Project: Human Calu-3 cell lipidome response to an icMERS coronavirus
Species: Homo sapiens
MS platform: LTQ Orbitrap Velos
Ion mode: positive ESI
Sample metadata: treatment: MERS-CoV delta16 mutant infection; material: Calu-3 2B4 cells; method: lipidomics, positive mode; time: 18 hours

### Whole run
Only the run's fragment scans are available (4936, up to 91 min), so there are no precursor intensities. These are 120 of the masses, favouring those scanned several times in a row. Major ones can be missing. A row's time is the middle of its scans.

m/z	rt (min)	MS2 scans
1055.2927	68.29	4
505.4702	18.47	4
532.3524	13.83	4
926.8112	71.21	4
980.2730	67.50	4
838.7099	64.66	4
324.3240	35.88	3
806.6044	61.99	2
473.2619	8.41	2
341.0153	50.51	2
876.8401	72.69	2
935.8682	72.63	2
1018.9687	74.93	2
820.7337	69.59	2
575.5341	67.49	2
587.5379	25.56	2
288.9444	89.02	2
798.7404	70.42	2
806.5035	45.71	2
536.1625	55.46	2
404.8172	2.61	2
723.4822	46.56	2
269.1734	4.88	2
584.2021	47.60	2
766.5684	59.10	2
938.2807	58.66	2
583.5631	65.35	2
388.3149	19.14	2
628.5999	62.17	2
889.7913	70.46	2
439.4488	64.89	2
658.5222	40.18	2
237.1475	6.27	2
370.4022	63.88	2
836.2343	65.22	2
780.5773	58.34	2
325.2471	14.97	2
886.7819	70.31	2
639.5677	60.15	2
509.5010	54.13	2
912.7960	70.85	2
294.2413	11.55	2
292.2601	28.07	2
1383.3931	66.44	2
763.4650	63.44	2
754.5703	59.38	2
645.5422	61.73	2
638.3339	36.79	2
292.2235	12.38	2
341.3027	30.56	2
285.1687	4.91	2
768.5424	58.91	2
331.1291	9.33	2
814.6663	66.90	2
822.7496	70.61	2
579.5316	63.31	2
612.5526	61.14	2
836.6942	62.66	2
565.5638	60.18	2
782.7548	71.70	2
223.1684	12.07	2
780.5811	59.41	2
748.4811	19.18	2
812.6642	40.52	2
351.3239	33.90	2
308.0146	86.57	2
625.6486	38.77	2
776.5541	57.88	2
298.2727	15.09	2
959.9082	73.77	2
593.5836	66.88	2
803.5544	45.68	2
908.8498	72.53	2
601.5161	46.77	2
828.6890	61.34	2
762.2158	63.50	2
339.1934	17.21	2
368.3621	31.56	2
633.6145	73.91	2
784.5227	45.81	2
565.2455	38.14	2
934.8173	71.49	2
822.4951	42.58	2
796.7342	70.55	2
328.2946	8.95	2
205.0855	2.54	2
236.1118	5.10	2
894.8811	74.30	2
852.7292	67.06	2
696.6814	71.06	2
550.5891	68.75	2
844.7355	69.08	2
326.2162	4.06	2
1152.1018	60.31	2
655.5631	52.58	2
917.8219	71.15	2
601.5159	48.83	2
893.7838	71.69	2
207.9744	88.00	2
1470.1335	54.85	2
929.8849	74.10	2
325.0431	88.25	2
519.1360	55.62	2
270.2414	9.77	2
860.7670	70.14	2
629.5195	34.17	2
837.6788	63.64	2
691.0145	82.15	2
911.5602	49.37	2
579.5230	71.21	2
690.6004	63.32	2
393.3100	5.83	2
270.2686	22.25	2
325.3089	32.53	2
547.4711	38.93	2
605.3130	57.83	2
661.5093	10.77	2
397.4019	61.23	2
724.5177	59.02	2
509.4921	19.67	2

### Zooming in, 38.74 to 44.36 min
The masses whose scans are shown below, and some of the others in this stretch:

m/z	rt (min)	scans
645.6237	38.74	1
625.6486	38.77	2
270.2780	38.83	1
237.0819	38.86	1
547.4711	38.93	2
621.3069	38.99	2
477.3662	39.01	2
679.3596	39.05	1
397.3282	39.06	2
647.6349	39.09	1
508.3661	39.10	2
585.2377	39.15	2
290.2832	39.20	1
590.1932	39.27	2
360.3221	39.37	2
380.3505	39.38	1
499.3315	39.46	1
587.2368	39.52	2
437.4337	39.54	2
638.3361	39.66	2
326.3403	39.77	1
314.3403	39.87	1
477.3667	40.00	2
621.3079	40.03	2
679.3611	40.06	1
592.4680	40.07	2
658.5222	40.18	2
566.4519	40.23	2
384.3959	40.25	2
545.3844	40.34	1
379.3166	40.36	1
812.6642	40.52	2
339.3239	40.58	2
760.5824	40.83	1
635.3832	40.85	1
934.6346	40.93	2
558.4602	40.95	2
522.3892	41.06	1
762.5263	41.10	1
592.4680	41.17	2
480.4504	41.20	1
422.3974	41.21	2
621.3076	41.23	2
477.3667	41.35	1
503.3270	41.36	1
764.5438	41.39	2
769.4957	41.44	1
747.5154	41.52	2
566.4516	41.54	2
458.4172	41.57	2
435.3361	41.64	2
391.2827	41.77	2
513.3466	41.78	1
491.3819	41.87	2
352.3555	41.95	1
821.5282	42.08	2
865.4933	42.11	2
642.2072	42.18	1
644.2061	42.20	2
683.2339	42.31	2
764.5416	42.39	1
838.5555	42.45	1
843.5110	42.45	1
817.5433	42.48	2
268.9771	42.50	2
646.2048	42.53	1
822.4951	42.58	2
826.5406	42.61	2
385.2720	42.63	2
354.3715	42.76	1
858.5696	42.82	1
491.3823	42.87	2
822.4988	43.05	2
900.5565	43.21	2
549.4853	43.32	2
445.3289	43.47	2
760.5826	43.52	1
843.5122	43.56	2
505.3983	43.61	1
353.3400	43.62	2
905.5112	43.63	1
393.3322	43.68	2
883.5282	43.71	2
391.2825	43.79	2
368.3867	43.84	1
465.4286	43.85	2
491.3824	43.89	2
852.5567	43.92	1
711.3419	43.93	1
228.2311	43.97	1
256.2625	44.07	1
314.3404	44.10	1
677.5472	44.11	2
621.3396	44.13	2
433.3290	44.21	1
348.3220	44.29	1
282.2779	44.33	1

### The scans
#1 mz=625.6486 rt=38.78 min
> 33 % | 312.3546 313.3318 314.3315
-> Ion formula probably C40H83N2O2+. What was isolated is the M+2 isotope of that ion.

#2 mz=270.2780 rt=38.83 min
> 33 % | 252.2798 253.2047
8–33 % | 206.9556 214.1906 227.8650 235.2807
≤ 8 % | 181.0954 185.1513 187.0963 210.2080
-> Ion formula probably C17H36NO+. This scan alone may not settle the call. Some main peaks are unassigned, so the spectrum may be mixed.

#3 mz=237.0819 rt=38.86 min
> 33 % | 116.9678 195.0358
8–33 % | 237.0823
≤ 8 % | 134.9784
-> Likely inorganic or metal-containing ion.

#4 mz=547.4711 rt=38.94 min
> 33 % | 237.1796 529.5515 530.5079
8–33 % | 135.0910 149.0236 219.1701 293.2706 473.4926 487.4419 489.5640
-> Composition C35H63O4+; not identified further. This scan alone may not settle the call. Some main peaks are unassigned, so the spectrum may be mixed.

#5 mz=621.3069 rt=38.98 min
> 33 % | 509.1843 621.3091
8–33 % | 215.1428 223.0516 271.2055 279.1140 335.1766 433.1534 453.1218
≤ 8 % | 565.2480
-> Likely formula C33H50O7P2 ([M+H]+, ion C33H51O7P2+).
Fragment ions:
621.3091 C33H51O7P2+ precursor
565.2480 C29H43O7P2+ (C4H8 lost)
509.1843 C25H35O7P2+
453.1218 C21H27O7P2+
433.1534 C19H31O7P2+
335.1766 C19H28O3P+
279.1140 C15H20O3P+
271.2055 C19H27O+
223.0516 C11H12O3P+
215.1428 C15H19O+

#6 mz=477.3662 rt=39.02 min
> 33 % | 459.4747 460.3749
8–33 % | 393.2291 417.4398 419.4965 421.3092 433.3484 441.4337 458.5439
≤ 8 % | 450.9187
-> Ion formula probably C28H49N2O4+. This scan alone may not settle the call.

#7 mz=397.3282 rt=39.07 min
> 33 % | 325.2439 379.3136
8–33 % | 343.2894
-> Composition C24H45O4+; not identified further. This scan alone may not settle the call. Some main peaks are unassigned, so the spectrum may be mixed.

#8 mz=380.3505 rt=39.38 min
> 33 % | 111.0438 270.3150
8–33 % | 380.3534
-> Likely formula C24H45NO2 ([M+H]+, ion C24H46NO2+).
Fragment ions:
380.3534 C24H46NO2+ precursor
270.3150 C18H40N+
111.0438 C6H7O2+
Possible structures for C24H45NO2 [M+H]+ (probability):
CCCCCCCCCCCCCCCCCCNCc1ccc(CO)o1 (in silico) 0.23
something else 0.77

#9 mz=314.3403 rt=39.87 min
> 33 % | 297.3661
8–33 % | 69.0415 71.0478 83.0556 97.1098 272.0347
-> Ion formula probably C20H44NO+. This scan alone may not settle the call.

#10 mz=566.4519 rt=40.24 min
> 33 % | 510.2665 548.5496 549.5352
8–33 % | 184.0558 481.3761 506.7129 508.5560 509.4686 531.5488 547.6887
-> Composition C30H65NO6P+; not identified further. This scan alone may not settle the call. Some main peaks are unassigned, so the spectrum may be mixed.

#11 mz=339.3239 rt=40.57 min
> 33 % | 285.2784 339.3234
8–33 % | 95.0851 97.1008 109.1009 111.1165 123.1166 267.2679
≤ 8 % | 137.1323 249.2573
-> Composition C22H43O2+; not identified further.
Fragment ions:
339.3234 C22H43O2+ precursor
285.2784 C18H37O2+ (C4H6 lost)
267.2679 C18H35O+ (C4H8O lost)
249.2573 C18H33+ (C4H10O2 lost)
137.1323 C10H17+
123.1166 C9H15+
111.1165 C8H15+
109.1009 C8H13+
97.1008 C7H13+
95.0851 C7H11+

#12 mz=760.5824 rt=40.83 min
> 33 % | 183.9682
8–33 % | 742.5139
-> Ion formula probably C42H83NO8P+. This scan alone may not settle the call. Some main peaks are unassigned, so the spectrum may be mixed.

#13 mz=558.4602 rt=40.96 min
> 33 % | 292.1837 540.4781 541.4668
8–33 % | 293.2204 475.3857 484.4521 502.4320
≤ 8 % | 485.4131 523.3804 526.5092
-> Composition C34H60N3O3+; not identified further. This scan alone may not settle the call.

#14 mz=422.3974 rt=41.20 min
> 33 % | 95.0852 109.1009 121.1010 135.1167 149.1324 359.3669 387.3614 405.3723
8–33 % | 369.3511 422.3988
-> Ion formula probably C27H52NO2+.
Fragment ions:
422.3988 C27H52NO2+ precursor
405.3723 C27H49O2+ (NH3 lost)
387.3614 C27H47O+ (H2O + NH3 lost)
369.3511 C27H45+ (2 H2O + NH3 lost)
359.3669 C26H47+ (CH5NO2 lost)
149.1324 C11H17+
135.1167 C10H15+
121.1010 C9H13+
109.1009 C8H13+
95.0852 C7H11+

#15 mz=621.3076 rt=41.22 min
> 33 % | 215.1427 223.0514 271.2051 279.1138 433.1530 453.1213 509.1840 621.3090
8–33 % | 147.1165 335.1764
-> Likely formula C33H50O7P2 ([M+H]+, ion C33H51O7P2+).
Fragment ions:
621.3090 C33H51O7P2+ precursor
509.1840 C25H35O7P2+
453.1213 C21H27O7P2+
433.1530 C19H31O7P2+
335.1764 C19H28O3P+
279.1138 C15H20O3P+
271.2051 C19H27O+
223.0514 C11H12O3P+
215.1427 C15H19O+
147.1165 C11H15+

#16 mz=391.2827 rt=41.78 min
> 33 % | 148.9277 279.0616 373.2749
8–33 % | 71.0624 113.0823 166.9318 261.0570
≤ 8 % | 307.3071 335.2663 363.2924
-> Ion formula probably C24H39O4+. Some main peaks are unassigned, so the spectrum may be mixed.

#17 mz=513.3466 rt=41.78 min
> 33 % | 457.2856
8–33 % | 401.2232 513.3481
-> Ion formula probably C32H50O3P+.
Fragment ions:
513.3481 C32H50O3P+ precursor
457.2856 C28H42O3P+ (C4H8 lost)
401.2232 C24H34O3P+
Possible structures for C32H49O3P [M+H]+ (probability):
CC(C)COp1oc2c(C(C)(C)C)cc(C(C)(C)C)cc2c2cc(C(C)(C)C)cc(C(C)(C)C)c2o1 0.12
CCCCOp1oc2c(C(C)(C)C)cc(C(C)(C)C)cc2c2cc(C(C)(C)C)cc(C(C)(C)C)c2o1 (in silico) 0.08
CC(C)COp1oc2c(CC(C)C)cc(CC(C)C)cc2c2cc(CC(C)C)cc(CC(C)C)c2o1 0.04
something else 0.76

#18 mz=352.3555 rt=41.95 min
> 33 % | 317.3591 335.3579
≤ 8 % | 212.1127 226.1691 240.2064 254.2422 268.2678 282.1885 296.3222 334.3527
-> Composition C23H46NO+; not identified further. This scan alone may not settle the call.

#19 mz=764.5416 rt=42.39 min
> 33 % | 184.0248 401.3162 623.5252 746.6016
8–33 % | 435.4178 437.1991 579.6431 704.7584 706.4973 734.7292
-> A weak lead: PS 34:0, C40H78NO10P, [M+H]+. This scan alone may not settle the call.
Fragment ions:
623.5252 C38H71O6+
435.4178 C29H55O2+
401.3162 C23H46O3P+
184.0248 C7H6NO5+

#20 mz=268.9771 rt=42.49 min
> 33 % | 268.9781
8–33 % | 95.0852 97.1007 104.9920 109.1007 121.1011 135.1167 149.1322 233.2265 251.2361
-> Formula: undetermined. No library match.

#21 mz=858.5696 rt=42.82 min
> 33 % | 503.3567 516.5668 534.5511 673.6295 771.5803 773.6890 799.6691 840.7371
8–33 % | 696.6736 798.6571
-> Ion formula probably C48H81N3O8P+. Another ion of the same compound would help confirm this.

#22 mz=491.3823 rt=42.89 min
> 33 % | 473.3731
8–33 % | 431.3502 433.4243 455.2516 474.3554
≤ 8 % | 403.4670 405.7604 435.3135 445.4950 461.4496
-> Composition C29H51N2O4+; not identified further.
Fragment ions:
474.3554 C29H48NO4+ (NH3 lost)
473.3731 C29H49N2O3+ (H2O lost)
431.3502 C28H47O3+ (CH4N2O lost)

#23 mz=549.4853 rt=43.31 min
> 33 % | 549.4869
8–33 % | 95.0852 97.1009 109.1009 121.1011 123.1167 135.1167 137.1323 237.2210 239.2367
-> Likely formula C35H66O5 ([M+H-H2O]+, ion C35H65O4+). Class: Glycerolipids.
Fragment ions:
549.4869 C35H65O4+ precursor
239.2367 C16H31O+
237.2210 C16H29O+
137.1323 C10H17+
135.1167 C10H15+
123.1167 C9H15+
121.1011 C9H13+
109.1009 C8H13+
97.1009 C7H13+
95.0852 C7H11+

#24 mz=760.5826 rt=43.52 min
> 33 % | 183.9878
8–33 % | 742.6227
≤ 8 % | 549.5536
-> Composition C42H83NO8P+; not identified further. This scan alone may not settle the call.

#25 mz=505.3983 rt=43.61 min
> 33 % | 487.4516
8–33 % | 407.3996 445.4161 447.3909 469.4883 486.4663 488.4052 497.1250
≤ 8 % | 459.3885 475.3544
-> Ion formula probably C30H53N2O4+. This scan alone may not settle the call.

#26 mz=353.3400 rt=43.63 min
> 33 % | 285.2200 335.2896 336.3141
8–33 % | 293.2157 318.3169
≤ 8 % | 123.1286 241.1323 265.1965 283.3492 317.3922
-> Composition C23H45O2+; not identified further. This scan alone may not settle the call. Some main peaks are unassigned, so the spectrum may be mixed.

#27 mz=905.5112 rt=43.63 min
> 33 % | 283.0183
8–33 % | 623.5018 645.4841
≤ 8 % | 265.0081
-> Lipid PI 38:6 (C47H79O13P, [M+Na]+); chains and positions are not fixed.
Fragment ions:
283.0183 C6H13NaO9P+
265.0081 C6H11NaO8P+

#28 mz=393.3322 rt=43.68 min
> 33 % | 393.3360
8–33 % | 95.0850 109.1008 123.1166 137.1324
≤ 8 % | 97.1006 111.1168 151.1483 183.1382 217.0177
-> Likely formula C25H44O3 ([M+H]+, ion C25H45O3+).
Fragment ions:
393.3360 C25H45O3+ precursor
183.1382 C11H19O2+
151.1483 C11H19+
137.1324 C10H17+
123.1166 C9H15+
111.1168 C8H15+
109.1008 C8H13+
97.1006 C7H13+
95.0850 C7H11+

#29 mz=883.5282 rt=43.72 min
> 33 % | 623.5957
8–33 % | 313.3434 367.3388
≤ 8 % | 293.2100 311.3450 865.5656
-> Comes out with scan 27, and the two masses fit one molecule, C47H79O13P, as [M+Na]+ there and [M+H]+ here. That would make the ion C47H80O13P+.

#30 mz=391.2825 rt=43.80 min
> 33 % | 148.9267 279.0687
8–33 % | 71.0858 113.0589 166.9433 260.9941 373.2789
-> Ion formula probably C24H39O4+. Some main peaks are unassigned, so the spectrum may be mixed.

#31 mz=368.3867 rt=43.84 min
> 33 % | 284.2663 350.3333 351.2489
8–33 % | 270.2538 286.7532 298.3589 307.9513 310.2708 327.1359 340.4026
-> Ion formula probably C24H50NO+. This scan alone may not settle the call.

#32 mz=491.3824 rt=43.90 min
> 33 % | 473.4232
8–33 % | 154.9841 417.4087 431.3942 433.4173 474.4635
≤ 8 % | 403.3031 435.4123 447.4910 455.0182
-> Ion formula probably C29H51N2O4+. This scan alone may not settle the call. Some main peaks are unassigned, so the spectrum may be mixed.

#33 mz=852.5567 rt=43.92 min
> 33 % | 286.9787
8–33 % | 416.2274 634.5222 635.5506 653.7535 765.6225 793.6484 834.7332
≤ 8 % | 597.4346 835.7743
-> Ion formula probably C43H83NO13P+. Another ion of the same compound would help confirm this.
Fragment ions:
635.5506 C40H76O3P+
634.5222 C35H72NO8+
597.4346 C34H61O8+
416.2274 C20H34NO8+
286.9787 C6H8O11P+

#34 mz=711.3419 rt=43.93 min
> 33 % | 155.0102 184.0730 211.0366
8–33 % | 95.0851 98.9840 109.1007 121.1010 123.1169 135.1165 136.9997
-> By mass alone: 135.1165 C10H15+, 123.1169 C9H15+, 121.1010 C9H13+, 109.1007 C8H13+, 95.0851 C7H11+. Formula: undetermined. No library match.

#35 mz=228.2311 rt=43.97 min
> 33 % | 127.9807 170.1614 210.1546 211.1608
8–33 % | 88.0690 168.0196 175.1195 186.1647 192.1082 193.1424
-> Ion formula probably C14H30NO+. Some main peaks are unassigned, so the spectrum may be mixed.

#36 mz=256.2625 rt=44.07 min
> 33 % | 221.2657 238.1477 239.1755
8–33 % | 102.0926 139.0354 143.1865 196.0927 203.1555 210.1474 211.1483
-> Ion formula probably C16H34NO+. This scan alone may not settle the call. Some main peaks are unassigned, so the spectrum may be mixed.

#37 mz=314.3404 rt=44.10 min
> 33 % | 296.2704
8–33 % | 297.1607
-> Ion formula probably C20H44NO+. Some main peaks are unassigned, so the spectrum may be mixed.

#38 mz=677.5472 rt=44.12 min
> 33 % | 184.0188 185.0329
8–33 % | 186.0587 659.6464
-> Likely inorganic or metal-containing ion. This scan alone may not settle the call.

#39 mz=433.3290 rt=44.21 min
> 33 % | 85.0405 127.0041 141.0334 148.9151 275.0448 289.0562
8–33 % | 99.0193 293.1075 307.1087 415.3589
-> Ion formula probably C27H45O4+. This scan alone may not settle the call. Some main peaks are unassigned, so the spectrum may be mixed.

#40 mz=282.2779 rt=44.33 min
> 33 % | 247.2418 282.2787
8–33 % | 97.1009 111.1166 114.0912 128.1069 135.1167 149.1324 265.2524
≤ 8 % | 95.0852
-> A weak lead: FA 18:1 amide, C18H35NO, [M+H]+.
Fragment ions:
282.2787 C18H36NO+ precursor
265.2524 C18H33O+ (NH3 lost)
247.2418 C18H31+ (H2O + NH3 lost)
149.1324 C11H17+
135.1167 C10H15+
128.1069 C7H14NO+
114.0912 C6H12NO+
111.1166 C8H15+
97.1009 C7H13+
95.0852 C7H11+

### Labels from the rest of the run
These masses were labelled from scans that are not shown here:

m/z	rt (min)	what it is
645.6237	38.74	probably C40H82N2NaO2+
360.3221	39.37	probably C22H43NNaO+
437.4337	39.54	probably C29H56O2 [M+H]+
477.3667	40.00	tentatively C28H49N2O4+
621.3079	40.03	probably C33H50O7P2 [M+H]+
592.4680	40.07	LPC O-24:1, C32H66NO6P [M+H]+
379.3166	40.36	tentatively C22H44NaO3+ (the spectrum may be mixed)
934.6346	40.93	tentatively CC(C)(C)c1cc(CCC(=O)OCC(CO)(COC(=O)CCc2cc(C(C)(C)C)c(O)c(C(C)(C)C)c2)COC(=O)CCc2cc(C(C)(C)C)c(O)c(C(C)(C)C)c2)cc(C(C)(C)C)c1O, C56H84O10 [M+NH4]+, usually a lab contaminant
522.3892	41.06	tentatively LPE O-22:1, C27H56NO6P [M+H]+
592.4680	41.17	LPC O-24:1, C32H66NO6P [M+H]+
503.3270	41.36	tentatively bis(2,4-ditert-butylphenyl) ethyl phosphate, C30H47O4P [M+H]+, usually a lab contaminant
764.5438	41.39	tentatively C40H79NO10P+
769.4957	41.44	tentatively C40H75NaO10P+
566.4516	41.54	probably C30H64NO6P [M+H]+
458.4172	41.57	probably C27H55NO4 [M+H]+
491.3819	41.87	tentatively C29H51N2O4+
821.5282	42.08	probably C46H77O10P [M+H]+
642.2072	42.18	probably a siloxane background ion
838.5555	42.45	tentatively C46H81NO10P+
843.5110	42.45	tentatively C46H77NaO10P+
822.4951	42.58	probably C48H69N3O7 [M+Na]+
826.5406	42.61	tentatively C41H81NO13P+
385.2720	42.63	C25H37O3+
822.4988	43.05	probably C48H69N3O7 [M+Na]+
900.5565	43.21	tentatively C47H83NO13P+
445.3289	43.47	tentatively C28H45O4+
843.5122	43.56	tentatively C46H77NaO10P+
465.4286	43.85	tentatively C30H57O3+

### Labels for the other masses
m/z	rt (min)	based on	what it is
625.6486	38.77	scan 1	perhaps an isotope peak of C40H83N2O2+
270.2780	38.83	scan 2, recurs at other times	tentatively C17H36NO+ (the spectrum may be mixed) (perhaps background, or a peak's tail)
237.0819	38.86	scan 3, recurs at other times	probably an inorganic or metal-containing ion (perhaps background, or a peak's tail)
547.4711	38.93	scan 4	probably C35H63O4+ (the spectrum may be mixed)
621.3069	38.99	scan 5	probably C33H50O7P2 [M+H]+
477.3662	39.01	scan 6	tentatively C28H49N2O4+
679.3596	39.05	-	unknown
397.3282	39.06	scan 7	probably C24H45O4+ (the spectrum may be mixed)
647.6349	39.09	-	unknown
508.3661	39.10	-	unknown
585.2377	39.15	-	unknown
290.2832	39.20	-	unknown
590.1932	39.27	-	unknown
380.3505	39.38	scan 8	probably C24H45NO2 [M+H]+
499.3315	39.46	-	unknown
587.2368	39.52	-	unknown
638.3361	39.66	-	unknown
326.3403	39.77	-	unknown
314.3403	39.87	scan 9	tentatively C20H44NO+
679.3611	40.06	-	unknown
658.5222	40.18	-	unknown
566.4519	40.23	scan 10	probably C30H65NO6P+ (the spectrum may be mixed)
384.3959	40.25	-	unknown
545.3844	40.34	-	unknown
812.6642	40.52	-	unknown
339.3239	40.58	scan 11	C22H43O2+
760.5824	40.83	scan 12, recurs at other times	tentatively C42H83NO8P+ (the spectrum may be mixed) (perhaps background, or a peak's tail)
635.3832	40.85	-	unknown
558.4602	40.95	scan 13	probably C34H60N3O3+
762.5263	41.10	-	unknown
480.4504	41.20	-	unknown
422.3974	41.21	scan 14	tentatively C27H52NO2+
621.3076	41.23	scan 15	probably C33H50O7P2 [M+H]+
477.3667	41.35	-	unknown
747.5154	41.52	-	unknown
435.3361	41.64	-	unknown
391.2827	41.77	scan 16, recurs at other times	tentatively C24H39O4+ (the spectrum may be mixed) (perhaps background, or a peak's tail)
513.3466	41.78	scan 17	tentatively C32H50O3P+
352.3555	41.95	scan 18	probably C23H46NO+
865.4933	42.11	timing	probably [M+2Na-H]+ of the molecule that gives 821.5282 (C46H77O10P)
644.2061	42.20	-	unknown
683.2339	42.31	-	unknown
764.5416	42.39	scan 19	tentatively PS 34:0, C40H78NO10P [M+H]+
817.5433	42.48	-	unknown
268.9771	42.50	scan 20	unknown
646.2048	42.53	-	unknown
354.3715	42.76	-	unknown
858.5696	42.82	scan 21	tentatively C48H81N3O8P+
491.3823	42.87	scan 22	C29H51N2O4+
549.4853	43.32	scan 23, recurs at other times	probably C35H66O5 [M+H-H2O]+ (perhaps background, or a peak's tail)
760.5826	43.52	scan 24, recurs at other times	probably C42H83NO8P+ (perhaps background, or a peak's tail)
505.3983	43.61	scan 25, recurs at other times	tentatively C30H53N2O4+ (perhaps background, or a peak's tail)
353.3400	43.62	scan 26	probably C23H45O2+ (the spectrum may be mixed)
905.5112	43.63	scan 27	PI 38:6, C47H79O13P [M+Na]+
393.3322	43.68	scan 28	probably C25H44O3 [M+H]+
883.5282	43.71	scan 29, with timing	probably [M+H]+ of the molecule that gives 905.5112 (PI 38:6)
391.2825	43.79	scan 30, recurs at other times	tentatively C24H39O4+ (the spectrum may be mixed) (perhaps background, or a peak's tail)
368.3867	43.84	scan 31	tentatively C24H50NO+
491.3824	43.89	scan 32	tentatively C29H51N2O4+ (the spectrum may be mixed)
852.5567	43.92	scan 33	tentatively C43H83NO13P+
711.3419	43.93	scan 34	unknown
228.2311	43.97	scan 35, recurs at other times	tentatively C14H30NO+ (the spectrum may be mixed) (perhaps background, or a peak's tail)
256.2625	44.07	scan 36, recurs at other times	tentatively C16H34NO+ (the spectrum may be mixed) (perhaps background, or a peak's tail)
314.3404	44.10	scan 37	tentatively C20H44NO+ (the spectrum may be mixed)
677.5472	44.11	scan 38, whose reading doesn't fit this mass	unknown
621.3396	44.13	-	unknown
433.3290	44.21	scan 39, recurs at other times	tentatively C27H45O4+ (the spectrum may be mixed) (perhaps background, or a peak's tail)
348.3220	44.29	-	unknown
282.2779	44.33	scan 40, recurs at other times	tentatively FA 18:1 amide, C18H35NO [M+H]+, usually a lab contaminant (perhaps background, or a peak's tail)

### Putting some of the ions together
- At 42.08 min, 2 masses probably come from one molecule, C46H77O10P: 821.5282 [M+H]+ and 865.4933 [M+2Na-H]+.
- At 43.63 min, 2 masses probably come from one molecule, PI 38:6 (C47H79O13P): 905.5112 [M+Na]+ and 883.5282 [M+H]+.